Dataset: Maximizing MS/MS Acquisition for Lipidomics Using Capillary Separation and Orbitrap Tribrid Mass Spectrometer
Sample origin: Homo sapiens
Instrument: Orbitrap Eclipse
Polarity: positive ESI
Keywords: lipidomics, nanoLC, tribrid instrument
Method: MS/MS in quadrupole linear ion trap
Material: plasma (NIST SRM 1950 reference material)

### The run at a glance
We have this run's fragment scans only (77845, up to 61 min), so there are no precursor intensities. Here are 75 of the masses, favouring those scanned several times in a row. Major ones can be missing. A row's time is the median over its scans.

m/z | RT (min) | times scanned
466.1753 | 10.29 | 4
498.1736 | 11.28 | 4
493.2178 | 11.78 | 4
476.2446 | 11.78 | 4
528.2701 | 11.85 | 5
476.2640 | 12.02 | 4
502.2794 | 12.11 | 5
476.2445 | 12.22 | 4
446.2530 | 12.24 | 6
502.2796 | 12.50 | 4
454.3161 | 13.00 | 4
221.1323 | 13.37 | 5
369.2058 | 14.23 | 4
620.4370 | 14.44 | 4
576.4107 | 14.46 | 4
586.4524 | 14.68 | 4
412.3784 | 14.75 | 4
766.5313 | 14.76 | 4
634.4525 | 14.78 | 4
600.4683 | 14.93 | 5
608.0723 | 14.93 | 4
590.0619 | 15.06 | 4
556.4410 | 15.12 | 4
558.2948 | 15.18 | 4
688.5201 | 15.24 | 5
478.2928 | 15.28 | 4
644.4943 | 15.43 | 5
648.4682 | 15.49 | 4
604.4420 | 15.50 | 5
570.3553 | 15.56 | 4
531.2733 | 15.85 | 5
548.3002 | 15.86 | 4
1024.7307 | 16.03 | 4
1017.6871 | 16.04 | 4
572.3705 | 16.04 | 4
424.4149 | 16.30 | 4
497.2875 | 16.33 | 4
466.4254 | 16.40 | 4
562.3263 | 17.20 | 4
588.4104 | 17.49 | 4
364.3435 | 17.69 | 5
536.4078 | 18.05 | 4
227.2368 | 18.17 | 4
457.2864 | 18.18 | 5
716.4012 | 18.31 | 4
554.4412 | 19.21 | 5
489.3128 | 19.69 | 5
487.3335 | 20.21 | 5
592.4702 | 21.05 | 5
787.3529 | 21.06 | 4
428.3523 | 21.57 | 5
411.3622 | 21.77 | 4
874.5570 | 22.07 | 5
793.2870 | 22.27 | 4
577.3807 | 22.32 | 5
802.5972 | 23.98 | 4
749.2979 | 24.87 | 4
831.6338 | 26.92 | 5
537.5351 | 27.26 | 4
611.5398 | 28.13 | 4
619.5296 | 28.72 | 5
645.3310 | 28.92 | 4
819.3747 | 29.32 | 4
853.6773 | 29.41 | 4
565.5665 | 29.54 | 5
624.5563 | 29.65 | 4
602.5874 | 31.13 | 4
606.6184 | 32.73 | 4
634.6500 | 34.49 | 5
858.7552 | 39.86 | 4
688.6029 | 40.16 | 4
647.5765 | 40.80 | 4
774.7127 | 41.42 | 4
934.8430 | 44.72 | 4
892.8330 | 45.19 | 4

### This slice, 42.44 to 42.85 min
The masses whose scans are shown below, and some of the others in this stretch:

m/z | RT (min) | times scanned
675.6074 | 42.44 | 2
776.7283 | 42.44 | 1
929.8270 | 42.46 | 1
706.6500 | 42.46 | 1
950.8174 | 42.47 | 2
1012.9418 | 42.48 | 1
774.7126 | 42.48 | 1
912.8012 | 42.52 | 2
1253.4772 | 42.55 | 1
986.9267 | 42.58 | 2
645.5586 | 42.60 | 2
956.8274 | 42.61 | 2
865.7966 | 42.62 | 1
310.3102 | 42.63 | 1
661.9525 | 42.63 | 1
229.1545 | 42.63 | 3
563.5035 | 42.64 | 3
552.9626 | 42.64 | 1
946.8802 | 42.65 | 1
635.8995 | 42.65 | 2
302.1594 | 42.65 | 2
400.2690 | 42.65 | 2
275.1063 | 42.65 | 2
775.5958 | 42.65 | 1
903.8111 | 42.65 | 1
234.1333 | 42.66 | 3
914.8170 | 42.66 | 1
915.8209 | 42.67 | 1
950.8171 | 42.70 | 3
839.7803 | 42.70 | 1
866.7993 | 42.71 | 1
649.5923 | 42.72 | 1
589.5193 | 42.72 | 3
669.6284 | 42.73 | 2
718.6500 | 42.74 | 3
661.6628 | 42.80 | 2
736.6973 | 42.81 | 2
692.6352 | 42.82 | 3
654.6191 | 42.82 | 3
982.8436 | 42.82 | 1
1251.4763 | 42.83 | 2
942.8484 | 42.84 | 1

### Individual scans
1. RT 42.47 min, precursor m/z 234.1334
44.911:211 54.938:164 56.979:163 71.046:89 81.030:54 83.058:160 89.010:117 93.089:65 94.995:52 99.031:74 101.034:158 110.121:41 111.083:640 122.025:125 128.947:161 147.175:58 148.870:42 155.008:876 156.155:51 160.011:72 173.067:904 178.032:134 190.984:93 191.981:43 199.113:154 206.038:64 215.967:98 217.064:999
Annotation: Ion formula probably C10H20NO5+. Much of the strong signal is not assigned to this ion.

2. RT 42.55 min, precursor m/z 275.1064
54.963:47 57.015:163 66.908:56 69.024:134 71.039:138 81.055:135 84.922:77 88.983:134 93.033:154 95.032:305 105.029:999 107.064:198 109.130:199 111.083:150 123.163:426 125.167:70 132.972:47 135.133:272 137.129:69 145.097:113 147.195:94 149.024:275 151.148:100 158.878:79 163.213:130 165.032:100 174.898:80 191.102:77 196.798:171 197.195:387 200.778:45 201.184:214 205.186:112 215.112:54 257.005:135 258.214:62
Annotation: Unassigned.

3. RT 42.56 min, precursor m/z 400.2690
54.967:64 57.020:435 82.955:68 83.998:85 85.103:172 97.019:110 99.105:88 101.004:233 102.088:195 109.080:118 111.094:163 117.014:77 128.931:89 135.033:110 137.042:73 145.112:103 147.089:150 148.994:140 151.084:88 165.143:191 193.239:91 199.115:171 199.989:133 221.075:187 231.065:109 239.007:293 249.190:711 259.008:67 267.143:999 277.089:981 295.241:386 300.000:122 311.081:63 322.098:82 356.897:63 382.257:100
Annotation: Ion formula probably C21H38NO6+. Much of the strong signal is not assigned to this ion.

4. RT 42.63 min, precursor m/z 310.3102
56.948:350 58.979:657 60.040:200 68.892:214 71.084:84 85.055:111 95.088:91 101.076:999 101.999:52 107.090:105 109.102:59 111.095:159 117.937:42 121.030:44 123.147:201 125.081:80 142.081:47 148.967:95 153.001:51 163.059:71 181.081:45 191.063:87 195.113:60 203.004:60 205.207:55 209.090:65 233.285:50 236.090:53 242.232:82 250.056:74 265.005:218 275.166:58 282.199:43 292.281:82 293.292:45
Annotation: Ion formula probably C20H40NO+. Much of the strong signal is not assigned to this ion.

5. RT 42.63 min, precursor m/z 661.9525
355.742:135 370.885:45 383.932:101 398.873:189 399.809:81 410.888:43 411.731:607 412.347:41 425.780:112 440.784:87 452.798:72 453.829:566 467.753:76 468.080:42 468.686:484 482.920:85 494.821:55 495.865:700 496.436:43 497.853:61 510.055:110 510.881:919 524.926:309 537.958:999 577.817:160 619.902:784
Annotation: Reads as inorganic or metal-containing ion.

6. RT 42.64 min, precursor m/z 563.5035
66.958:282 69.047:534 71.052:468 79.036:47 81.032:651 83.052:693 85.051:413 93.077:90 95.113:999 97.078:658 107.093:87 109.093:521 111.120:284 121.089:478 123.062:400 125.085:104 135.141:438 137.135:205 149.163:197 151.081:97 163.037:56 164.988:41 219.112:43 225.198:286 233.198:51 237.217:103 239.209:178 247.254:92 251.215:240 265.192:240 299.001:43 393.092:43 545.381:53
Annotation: Ion formula probably C36H67O4+. A better scan would help confirm this.

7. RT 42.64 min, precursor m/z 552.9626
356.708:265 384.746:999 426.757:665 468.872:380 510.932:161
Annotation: Reads as inorganic or metal-containing ion.

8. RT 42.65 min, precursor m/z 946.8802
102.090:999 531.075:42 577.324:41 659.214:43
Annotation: Ion formula probably C60H116NO6+.

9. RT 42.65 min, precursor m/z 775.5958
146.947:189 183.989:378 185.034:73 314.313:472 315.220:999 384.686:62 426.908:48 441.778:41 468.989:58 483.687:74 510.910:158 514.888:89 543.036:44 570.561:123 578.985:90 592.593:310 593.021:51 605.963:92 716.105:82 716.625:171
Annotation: Ion formula probably C42H84N2O8P+.

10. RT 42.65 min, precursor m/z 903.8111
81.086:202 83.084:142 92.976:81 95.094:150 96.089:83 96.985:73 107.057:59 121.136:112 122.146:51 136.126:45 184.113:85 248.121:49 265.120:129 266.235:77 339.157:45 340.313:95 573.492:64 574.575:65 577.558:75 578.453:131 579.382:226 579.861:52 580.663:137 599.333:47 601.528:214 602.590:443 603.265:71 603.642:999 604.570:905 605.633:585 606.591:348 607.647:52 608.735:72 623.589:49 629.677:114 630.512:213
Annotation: Ion formula probably C56H107N2O6+. Another ion of the same compound would help confirm this.

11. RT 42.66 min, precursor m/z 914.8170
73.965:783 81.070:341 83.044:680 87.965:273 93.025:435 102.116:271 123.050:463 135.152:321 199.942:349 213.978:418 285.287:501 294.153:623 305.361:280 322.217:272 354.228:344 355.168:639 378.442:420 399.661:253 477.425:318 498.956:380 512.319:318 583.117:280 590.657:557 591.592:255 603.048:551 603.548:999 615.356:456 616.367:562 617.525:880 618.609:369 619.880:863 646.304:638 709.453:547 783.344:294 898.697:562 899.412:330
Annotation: Ion formula probably C58H108NO6+. Much of the strong signal is not assigned to this ion.

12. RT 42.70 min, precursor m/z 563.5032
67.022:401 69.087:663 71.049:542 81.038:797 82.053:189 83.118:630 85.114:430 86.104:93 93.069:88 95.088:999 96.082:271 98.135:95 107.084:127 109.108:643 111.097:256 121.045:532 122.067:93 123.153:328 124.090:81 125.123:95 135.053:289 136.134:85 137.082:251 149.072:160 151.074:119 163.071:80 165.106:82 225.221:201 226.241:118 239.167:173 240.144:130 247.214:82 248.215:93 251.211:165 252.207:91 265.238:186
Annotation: Ion formula probably C36H67O4+. Much of the strong signal is not assigned to this ion.

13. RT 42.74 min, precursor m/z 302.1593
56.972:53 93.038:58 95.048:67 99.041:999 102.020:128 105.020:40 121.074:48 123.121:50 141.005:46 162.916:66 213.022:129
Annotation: Ion formula C14H24NO6+; adduct and structure open. A better scan would help confirm this. Much of the strong signal is not assigned to this ion.

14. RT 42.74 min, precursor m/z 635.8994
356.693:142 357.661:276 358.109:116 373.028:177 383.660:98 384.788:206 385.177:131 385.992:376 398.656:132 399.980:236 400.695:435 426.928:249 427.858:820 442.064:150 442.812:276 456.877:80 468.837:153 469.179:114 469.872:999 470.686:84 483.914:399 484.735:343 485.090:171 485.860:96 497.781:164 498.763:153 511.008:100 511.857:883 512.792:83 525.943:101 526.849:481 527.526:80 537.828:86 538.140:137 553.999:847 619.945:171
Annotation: Reads as inorganic or metal-containing ion.

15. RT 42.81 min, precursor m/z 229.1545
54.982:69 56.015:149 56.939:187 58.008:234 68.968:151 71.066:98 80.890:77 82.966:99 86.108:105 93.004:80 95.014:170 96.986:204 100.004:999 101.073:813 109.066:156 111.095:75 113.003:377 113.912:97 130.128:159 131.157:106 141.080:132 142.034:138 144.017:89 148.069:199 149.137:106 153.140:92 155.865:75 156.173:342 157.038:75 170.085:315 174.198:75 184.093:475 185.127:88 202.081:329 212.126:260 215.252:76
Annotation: Ion formula probably C11H21N2O3+. A better scan would help confirm this. Much of the strong signal is not assigned to this ion.

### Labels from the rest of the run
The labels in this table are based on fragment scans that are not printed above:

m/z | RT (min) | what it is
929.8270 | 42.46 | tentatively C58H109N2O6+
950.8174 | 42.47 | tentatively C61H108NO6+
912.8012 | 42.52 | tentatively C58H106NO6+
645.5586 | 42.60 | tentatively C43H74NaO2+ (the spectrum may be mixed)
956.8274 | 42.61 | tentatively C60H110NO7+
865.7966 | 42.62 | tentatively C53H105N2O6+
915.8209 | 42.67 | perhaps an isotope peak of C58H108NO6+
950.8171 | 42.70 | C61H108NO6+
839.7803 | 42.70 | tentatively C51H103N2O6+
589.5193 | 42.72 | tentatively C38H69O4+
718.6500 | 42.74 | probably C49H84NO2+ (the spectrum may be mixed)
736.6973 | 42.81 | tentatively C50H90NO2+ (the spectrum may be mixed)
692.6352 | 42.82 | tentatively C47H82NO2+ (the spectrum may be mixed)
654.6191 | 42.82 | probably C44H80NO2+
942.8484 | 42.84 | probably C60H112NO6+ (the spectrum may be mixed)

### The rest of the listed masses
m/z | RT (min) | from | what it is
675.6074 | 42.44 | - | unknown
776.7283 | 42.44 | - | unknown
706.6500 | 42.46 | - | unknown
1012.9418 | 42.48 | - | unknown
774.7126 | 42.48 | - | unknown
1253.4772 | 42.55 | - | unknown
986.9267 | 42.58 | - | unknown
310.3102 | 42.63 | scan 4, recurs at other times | tentatively C20H40NO+ (the spectrum may be mixed) (perhaps background, or a peak's tail)
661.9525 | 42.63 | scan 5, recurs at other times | probably an inorganic or metal-containing ion (perhaps background, or a peak's tail)
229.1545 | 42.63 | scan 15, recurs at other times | tentatively C11H21N2O3+ (the spectrum may be mixed) (perhaps background, or a peak's tail)
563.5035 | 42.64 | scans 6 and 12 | tentatively C36H67O4+
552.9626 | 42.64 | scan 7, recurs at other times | probably an inorganic or metal-containing ion (perhaps background, or a peak's tail)
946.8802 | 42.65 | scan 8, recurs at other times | tentatively C60H116NO6+ (perhaps background, or a peak's tail)
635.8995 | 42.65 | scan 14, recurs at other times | probably an inorganic or metal-containing ion (perhaps background, or a peak's tail)
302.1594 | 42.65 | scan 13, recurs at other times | probably C14H24NO6+ (the spectrum may be mixed) (perhaps background, or a peak's tail)
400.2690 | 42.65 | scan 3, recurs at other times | tentatively C21H38NO6+ (the spectrum may be mixed) (perhaps background, or a peak's tail)
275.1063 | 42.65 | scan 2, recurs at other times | unknown (perhaps background, or a peak's tail)
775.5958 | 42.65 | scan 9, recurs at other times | tentatively C42H84N2O8P+ (perhaps background, or a peak's tail)
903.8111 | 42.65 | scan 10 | tentatively C56H107N2O6+
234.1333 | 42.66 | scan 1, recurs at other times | tentatively C10H20NO5+ (the spectrum may be mixed) (perhaps background, or a peak's tail)
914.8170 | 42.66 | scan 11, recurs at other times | tentatively C58H108NO6+ (the spectrum may be mixed) (perhaps background, or a peak's tail)
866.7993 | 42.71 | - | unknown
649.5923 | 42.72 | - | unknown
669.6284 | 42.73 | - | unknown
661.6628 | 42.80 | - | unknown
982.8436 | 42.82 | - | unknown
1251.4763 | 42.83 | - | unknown